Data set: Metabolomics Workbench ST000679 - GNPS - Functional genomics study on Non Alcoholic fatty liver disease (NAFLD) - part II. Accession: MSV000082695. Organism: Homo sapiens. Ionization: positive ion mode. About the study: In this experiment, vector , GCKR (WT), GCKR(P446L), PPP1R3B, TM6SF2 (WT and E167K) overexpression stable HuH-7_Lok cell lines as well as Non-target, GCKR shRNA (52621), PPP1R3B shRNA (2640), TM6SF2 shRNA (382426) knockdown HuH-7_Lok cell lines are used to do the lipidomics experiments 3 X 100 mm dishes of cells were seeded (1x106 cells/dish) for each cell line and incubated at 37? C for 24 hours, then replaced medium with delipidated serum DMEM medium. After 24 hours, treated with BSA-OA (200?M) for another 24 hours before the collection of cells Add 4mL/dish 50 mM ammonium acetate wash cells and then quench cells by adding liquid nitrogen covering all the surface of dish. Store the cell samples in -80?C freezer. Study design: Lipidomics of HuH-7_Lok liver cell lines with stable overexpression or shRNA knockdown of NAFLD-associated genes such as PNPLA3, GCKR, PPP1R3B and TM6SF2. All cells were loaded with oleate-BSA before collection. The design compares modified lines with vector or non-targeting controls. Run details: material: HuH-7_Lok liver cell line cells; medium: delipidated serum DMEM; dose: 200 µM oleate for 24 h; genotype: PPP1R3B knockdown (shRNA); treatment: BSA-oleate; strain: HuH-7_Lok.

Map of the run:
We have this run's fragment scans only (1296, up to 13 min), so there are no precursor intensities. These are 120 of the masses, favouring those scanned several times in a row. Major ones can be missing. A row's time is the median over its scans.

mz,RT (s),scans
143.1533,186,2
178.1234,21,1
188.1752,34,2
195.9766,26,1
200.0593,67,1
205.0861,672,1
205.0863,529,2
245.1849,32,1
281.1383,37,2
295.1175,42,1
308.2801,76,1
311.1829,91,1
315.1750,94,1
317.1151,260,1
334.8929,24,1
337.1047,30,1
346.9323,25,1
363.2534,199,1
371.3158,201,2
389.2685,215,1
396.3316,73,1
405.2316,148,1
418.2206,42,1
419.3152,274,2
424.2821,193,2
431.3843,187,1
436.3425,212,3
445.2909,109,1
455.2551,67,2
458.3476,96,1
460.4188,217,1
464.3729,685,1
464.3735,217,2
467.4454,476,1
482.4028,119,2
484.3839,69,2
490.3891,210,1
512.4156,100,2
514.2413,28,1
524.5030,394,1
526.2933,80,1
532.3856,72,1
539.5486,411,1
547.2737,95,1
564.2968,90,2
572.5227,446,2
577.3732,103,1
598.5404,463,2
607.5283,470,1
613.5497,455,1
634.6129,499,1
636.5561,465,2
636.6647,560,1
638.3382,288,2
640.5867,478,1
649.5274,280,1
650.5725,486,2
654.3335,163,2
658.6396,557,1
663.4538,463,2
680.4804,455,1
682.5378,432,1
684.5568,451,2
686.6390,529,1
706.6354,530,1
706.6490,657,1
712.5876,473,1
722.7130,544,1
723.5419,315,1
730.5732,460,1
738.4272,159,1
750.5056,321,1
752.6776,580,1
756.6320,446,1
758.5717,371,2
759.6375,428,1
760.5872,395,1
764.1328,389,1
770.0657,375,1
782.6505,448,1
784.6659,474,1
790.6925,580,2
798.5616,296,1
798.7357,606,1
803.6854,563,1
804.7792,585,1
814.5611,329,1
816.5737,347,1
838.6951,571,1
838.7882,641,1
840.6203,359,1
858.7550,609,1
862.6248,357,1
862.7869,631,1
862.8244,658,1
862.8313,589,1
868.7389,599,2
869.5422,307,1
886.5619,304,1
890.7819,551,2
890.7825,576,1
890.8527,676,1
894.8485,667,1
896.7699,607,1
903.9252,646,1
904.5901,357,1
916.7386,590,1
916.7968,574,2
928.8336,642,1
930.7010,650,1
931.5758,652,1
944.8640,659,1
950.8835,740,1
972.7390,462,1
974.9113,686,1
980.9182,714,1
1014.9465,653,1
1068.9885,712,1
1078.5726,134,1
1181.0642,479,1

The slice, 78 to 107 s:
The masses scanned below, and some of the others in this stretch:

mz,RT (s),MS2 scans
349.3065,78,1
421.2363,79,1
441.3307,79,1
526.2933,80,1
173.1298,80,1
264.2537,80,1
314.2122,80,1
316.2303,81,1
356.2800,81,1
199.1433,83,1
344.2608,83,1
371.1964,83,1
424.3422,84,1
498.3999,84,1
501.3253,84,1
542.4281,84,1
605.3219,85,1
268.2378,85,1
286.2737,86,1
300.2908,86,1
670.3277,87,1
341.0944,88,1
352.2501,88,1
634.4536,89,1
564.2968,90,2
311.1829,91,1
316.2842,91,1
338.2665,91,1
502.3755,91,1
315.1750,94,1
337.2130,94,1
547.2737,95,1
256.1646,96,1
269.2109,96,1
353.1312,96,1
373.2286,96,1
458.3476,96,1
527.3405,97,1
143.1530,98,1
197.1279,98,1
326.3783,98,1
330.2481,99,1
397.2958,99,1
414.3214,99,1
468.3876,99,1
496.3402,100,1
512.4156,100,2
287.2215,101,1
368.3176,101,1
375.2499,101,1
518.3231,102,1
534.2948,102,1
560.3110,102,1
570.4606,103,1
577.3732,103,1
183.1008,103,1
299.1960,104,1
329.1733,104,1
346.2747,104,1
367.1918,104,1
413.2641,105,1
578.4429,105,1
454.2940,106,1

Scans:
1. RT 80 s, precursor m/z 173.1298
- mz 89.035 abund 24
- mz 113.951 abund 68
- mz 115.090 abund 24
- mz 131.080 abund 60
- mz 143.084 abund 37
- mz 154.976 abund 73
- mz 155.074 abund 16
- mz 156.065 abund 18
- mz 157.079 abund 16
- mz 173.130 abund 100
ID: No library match. No confident formula.

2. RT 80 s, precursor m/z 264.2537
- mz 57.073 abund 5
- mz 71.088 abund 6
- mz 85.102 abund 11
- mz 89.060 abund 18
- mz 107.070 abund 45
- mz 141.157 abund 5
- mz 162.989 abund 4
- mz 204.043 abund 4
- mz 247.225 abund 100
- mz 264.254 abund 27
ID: Ion formula probably C14H34NO3+. This ion alone may not settle the call.

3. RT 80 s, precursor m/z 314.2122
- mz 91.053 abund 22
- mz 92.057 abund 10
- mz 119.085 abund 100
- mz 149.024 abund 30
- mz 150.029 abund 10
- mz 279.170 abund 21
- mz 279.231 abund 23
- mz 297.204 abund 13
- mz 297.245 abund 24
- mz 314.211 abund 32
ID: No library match. No confident formula. By mass alone: 119.085 C9H11+.

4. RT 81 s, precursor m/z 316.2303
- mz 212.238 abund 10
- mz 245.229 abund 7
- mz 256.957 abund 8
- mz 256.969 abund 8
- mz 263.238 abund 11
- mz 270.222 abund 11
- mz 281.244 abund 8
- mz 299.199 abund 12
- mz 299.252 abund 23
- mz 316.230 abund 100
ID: Ion formula probably C17H34NO2S+. The call may need more than this one scan.

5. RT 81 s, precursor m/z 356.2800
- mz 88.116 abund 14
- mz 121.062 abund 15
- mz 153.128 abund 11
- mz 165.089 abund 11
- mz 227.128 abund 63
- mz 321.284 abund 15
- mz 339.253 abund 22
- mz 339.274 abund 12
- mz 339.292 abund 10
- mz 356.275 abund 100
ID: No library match. Candidate ion formulas, none certain: C20H38NO4+ 0.45. Precursor loses NH3 to 339.253. By mass alone: 153.128 C10H17O+.

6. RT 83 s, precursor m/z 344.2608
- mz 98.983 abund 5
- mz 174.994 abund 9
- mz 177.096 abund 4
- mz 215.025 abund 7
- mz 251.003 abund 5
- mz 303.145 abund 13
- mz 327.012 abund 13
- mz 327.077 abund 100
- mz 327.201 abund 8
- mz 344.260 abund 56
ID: Ion formula probably C19H38NO2S+. Some main peaks are unassigned, so the spectrum may be mixed.

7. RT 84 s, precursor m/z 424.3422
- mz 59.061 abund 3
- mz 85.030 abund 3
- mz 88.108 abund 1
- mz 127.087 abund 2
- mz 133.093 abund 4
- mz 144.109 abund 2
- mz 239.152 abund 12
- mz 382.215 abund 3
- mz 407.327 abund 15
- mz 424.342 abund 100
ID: Ion formula probably C25H46NO4+.

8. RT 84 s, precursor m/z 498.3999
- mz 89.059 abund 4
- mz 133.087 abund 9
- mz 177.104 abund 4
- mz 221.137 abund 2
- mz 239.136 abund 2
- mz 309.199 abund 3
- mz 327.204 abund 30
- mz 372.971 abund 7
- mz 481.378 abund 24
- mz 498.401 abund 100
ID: Composition C25H56NO8+; not identified further. A better scan would help confirm this.

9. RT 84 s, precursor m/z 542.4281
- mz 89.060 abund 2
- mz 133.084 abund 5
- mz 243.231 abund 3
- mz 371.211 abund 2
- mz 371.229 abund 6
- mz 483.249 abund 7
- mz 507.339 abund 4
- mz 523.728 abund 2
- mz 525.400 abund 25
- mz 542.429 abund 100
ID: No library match. No confident formula. Precursor loses NH3 to 525.400. By mass alone: 89.060 C4H9O2+.

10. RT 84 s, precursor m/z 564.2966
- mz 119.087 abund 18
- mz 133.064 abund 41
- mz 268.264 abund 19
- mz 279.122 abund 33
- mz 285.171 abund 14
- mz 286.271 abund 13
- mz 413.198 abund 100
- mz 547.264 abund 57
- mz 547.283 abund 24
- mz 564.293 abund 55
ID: Ion formula probably C33H42NO7+. (p = 0.77).
Peak formulas, by exact mass: 133.064 C9H9O+; 268.264 C17H34NO+; 279.122 C15H19O5+; 285.171 C15H25O5+; 564.293 precursor

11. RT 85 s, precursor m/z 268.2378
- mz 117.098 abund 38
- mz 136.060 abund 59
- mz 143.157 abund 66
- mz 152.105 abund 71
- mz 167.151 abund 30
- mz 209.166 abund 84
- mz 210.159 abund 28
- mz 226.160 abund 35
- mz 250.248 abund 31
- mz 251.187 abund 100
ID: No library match. No confident formula.

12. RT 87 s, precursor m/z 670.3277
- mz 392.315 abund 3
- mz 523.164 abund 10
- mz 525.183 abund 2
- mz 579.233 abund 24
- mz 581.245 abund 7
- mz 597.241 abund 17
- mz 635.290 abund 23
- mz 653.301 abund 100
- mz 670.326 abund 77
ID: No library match. No confident formula. Precursor loses NH3 to 653.301, H2O + NH3 to 635.290.

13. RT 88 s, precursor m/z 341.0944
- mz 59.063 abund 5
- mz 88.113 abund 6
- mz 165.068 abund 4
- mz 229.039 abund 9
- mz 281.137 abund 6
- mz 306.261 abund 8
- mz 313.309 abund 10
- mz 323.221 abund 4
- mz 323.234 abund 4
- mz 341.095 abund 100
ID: Ion formula probably C19H18O4P+.

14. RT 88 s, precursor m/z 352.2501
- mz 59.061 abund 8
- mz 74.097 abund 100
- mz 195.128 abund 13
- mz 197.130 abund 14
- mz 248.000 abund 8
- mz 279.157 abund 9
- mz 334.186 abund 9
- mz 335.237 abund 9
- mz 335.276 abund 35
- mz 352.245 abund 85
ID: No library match. No confident formula. By mass alone: 74.097 C4H12N+, 59.061 C2H7N2+.

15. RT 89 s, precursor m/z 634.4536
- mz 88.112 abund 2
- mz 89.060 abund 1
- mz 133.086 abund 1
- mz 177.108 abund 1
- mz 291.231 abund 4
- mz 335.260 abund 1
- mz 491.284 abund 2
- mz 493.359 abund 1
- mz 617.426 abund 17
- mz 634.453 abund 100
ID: [M+NH4]+ of C33H60O10; best candidate, uncertain: Nonoxynol-9, CCCCCCCCCc1ccc(OCCOCCOCCOCCOCCOCCOCCOCCOCCO)cc1. (p = 0.64). Likely class: Phenol ethers.
Peak formulas, by exact mass: 89.060 C4H9O2+; 133.086 C6H13O3+; 291.231 C19H31O2+; 335.260 C21H35O3+; 491.284 C24H43O10+; 617.426 C33H61O10+ loss of NH3; 634.453 precursor
Candidates for C33H60O10 [M+NH4]+, with the chance of each: Nonoxynol-9, CCCCCCCCCc1ccc(OCCOCCOCCOCCOCCOCCOCCOCCOCCO)cc1 64%; CCC(C)CCC(CC)c1ccc(OCCOCCOCCOCCOCCOCCOCCOCCOCCO)cc1 7%; CCC(C)CC(C)(CC)c1ccc(OCCOCCOCCOCCOCCOCCOCCOCCOCCO)cc1 6%; CCCCCCC(C)(C)c1ccc(OCCOCCOCCOCCOCCOCCOCCOCCOCCO)cc1 4%; something else 19%

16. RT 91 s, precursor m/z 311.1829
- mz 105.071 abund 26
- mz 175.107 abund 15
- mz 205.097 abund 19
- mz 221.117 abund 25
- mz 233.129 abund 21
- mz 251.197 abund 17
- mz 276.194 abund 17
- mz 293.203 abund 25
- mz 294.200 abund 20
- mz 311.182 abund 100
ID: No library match. No confident formula.

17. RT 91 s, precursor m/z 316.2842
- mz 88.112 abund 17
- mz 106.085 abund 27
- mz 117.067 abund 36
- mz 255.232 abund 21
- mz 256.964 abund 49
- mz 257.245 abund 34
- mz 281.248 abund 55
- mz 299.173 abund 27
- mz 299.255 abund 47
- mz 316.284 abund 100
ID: Composition C18H38NO3+; not identified further.

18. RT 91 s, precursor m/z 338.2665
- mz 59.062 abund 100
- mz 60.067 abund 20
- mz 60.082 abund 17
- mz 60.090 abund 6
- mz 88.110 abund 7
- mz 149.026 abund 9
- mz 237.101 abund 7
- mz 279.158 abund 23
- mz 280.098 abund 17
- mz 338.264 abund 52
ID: Composition C18H37NNaO3+; not identified further. This ion alone may not settle the call.

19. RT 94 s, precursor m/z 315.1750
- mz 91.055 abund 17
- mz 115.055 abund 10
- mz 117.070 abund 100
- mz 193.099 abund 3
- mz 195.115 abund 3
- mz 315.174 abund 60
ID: Ion formula probably C23H23O+. (p = 0.78).
Peak formulas, by exact mass: 91.055 C7H7+; 115.055 C9H7+; 117.070 C9H9+; 315.174 precursor

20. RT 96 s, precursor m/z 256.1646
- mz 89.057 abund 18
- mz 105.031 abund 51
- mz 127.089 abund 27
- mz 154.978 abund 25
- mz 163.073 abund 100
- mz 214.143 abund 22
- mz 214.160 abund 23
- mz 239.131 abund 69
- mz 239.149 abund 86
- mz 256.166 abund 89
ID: Ion formula probably C12H22N3O3+. A better scan would help confirm this.

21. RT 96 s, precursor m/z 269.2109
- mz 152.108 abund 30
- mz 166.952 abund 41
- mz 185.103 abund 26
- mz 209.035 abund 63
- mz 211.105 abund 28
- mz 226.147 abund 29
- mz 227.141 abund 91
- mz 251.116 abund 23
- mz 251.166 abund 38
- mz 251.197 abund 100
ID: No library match. No confident formula.

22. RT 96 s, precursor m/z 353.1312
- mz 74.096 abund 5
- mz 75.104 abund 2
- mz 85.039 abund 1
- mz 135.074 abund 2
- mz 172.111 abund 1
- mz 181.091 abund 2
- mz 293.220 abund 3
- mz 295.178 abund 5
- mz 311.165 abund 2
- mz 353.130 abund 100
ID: Ion formula probably C23H22KO+. This ion alone may not settle the call.

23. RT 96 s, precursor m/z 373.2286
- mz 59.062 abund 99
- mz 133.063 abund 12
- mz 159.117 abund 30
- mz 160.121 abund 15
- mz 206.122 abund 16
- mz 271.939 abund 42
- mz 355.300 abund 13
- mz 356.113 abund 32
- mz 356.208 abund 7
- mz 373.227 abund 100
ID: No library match. No confident formula. By mass alone: 159.117 C12H15+.

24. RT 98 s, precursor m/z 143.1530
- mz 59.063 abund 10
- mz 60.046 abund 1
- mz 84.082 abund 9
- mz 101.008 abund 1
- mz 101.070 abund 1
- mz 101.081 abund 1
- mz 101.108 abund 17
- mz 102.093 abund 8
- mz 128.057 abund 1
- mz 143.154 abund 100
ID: C8H19N2+; most likely C8H18N2 as [M+H]+. No structure assigned. (p = 0.87). Likely class: Organonitrogen compounds.
Peak formulas, by exact mass: 84.082 C5H10N+ loss of C3H9N; 101.108 C5H13N2+ loss of C3H6; 143.154 precursor
Candidates for C8H18N2 [M+H]+, with the chance of each: N,N'-di(propan-2-yl)ethene-1,2-diamine, CC(C)NC=CNC(C)C 6%; N,N'-di(propan-2-yl)ethanimidamide, CC(=NC(C)C)NC(C)C 6%; something else 88%

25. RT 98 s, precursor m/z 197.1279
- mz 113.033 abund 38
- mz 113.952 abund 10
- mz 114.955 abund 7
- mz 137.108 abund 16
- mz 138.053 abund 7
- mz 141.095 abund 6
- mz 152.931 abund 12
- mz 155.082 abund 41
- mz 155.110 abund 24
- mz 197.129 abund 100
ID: Ion formula probably C10H17N2O2+. The call may need more than this one scan.

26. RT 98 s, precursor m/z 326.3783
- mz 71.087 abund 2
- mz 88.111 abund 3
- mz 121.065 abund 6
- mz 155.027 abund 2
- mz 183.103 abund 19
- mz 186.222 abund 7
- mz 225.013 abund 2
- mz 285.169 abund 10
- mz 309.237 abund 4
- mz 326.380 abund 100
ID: Ion formula probably C22H48N+.

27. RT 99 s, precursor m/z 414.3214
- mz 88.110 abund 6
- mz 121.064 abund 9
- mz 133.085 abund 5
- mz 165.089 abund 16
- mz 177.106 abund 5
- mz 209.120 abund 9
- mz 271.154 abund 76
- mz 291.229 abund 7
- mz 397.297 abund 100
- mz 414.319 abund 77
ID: C23H44NO5+; most likely C23H40O5 as [M+NH4]+. No structure assigned. A better scan would help confirm this. (p = 0.89).
Peak formulas, by exact mass: 121.064 C8H9O+; 271.154 C14H23O5+; 397.297 C23H41O5+ loss of NH3; 414.319 precursor
Candidates for C23H40O5 [M+NH4]+, with the chance of each: CCCCCCC(C)(C)c1ccc(OCCOCCOCCOCCO)cc1 28%; nonoxynol 4, CCCCCCCCCc1ccc(OCCOCCOCCOCCO)cc1 16%; CC(C)CCCCCCc1ccc(OCCOCCOCCOCCO)cc1 5%; CCCCCC(C)(CC)c1ccc(OCCOCCOCCOCCO)cc1 3%; something else 48%

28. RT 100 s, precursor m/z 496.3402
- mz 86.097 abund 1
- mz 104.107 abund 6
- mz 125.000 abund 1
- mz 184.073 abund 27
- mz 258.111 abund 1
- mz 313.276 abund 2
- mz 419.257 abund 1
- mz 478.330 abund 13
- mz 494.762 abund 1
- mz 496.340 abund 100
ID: Fragments are those of a lysophosphatidylcholine. Mass fits LPC 16:0, C24H50NO7P, as [M+H]+. Branching and the place of the chain on the backbone are not determined.
Peak formulas, by exact mass: 86.097 C5H12N+; 104.107 C5H14NO+; 125.000 C2H6O4P+; 184.073 C5H15NO4P+; 478.330 C24H49NO6P+ loss of H2O; 496.340 precursor

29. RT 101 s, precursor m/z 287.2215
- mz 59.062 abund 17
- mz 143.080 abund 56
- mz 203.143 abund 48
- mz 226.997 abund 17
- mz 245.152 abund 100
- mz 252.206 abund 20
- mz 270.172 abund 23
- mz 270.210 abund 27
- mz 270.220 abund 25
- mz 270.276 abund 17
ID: Ion formula probably C16H31O4+.

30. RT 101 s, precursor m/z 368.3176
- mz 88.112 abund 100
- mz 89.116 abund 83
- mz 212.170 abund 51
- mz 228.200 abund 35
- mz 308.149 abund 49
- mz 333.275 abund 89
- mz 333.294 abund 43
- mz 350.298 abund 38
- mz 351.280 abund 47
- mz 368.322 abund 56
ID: Composition C22H42NO3+; not identified further. A better scan would help confirm this.

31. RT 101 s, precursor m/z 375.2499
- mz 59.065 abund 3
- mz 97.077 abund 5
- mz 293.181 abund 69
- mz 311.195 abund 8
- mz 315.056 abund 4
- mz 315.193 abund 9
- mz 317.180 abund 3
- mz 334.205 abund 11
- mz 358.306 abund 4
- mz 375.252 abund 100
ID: Composition C21H36NaO4+; not identified further. This ion alone may not settle the call.

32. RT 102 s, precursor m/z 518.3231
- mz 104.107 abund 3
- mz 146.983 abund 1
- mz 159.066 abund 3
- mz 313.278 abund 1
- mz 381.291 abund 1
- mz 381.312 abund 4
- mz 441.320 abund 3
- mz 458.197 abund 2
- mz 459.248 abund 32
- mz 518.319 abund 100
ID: Comes out with scan 28, and the two masses fit one molecule, C24H50NO7P, as [M+H]+ there and [M+Na]+ here. Probably LPC 16:0, C24H50NO7P, as [M+Na]+. (p = 0.77).
Peak formulas, by exact mass: 104.107 C5H14NO+; 159.066 C7H11O4+; 381.312 C20H46O4P+; 459.248 C21H41NaO7P+ loss of C3H9N; 518.319 precursor

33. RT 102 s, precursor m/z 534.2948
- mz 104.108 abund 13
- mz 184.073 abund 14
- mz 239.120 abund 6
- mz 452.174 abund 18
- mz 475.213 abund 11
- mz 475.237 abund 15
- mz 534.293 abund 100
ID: Elutes with scan 28, and together they fit one molecule, C24H50NO7P, as [M+H]+ there and [M+K]+ here. That would make the ion C24H50KNO7P+.

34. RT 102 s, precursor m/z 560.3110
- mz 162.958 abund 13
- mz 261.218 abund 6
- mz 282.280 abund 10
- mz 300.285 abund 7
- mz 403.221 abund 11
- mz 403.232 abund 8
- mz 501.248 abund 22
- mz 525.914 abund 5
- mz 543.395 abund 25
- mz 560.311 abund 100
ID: Ion formula probably C26H52KNO7P+. A better scan would help confirm this.

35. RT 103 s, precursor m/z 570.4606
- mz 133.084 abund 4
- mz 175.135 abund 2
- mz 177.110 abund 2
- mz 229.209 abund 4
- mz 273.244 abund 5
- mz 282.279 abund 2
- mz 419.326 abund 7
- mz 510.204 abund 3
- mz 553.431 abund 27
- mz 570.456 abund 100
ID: Ion formula probably C29H64NO9+. The call may need more than this one scan. (p = 0.61).
Peak formulas, by exact mass: 273.244 C16H33O3+; 282.279 C18H36NO+; 553.431 C29H61O9+ loss of NH3; 570.456 precursor
Candidates for C29H60O9 [M+NH4]+, with the chance of each: CCCCCCCCCCCCCOCCOCCOCCOCCOCCOCCOCCOCCO 12%; something else 88%

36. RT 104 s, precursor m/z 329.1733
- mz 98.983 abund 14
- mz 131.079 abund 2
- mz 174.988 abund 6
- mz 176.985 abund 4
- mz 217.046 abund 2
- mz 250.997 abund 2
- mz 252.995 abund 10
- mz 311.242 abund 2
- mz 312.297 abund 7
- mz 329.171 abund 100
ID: Composition C18H26NaO4+; not identified further. This ion alone may not settle the call.

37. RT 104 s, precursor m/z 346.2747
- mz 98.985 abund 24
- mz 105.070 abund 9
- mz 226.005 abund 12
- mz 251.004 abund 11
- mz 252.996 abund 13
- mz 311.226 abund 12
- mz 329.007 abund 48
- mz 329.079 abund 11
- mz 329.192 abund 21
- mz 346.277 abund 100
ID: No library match. No confident formula. By mass alone: 105.070 C8H9+.

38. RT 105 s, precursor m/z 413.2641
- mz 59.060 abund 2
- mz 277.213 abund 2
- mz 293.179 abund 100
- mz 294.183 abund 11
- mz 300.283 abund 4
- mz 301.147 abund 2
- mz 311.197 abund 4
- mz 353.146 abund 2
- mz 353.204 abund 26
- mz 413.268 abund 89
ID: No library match. Candidate ion formulas, none certain: C21H37N2O6+ 0.12.

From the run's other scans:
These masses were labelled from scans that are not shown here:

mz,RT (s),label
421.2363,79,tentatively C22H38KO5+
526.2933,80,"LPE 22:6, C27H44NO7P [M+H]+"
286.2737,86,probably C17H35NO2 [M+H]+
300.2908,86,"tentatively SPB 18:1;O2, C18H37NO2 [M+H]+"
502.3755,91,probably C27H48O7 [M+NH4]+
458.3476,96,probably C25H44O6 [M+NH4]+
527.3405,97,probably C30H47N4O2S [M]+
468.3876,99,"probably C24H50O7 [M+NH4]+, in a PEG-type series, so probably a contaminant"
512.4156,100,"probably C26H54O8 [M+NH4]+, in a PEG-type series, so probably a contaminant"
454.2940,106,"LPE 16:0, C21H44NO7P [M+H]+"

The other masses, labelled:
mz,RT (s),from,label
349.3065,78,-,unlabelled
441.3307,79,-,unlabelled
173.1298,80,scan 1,unlabelled
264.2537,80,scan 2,"tentatively C14H34NO3+, in a PEG-type series, so probably a contaminant"
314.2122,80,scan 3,unlabelled
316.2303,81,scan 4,tentatively C17H34NO2S+
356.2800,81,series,"likely an ethoxylated polymer, in a series 44.026 Da apart in neutral mass"
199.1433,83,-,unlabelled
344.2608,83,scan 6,tentatively C19H38NO2S+ (the spectrum may be mixed)
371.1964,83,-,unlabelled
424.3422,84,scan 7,tentatively C25H46NO4+
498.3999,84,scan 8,probably C25H56NO8+
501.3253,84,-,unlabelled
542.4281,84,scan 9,unlabelled
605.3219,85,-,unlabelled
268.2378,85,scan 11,unlabelled
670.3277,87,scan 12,unlabelled
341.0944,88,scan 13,tentatively C19H18O4P+
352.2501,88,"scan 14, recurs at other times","unlabelled (perhaps background, or a peak's tail)"
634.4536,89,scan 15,"tentatively Nonoxynol-9, C33H60O10 [M+NH4]+, usually a lab contaminant"
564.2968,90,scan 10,tentatively C33H42NO7+
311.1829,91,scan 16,unlabelled
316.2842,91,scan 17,probably C18H38NO3+
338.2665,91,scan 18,probably C18H37NNaO3+
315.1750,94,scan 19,tentatively C23H23O+
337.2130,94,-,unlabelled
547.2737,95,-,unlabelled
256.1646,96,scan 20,tentatively C12H22N3O3+
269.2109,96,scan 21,unlabelled
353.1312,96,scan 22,tentatively C23H22KO+
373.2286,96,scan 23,unlabelled
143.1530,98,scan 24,probably C8H18N2 [M+H]+
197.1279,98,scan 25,tentatively C10H17N2O2+
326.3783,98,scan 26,tentatively C22H48N+
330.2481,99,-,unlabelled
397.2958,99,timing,probably [M+H]+ of the molecule that gives 414.3214 (C23H40O5)
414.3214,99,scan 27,probably C23H40O5 [M+NH4]+
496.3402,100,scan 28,"LPC 16:0, C24H50NO7P [M+H]+"
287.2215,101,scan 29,tentatively C16H31O4+
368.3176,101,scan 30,probably C22H42NO3+
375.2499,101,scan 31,probably C21H36NaO4+
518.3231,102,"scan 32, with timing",probably [M+Na]+ of the molecule that gives 496.3402 (LPC 16:0)
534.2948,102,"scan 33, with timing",probably [M+K]+ of the molecule that gives 496.3402 (LPC 16:0)
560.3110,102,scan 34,tentatively C26H52KNO7P+
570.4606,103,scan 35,"tentatively C29H64NO9+, in a PEG-type series, so probably a contaminant"
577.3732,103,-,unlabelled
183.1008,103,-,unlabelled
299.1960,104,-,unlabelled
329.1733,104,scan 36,probably C18H26NaO4+
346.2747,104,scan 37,unlabelled
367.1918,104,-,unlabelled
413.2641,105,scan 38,unlabelled
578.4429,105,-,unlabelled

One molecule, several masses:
- At 99 s, 2 masses probably come from one molecule, C23H40O5: 414.3214 [M+NH4]+ and 397.2958 [M+H]+.
- At 100 s, 3 masses probably come from one molecule, LPC 16:0 (C24H50NO7P): 496.3402 [M+H]+, 518.3231 [M+Na]+ and 534.2948 [M+K]+.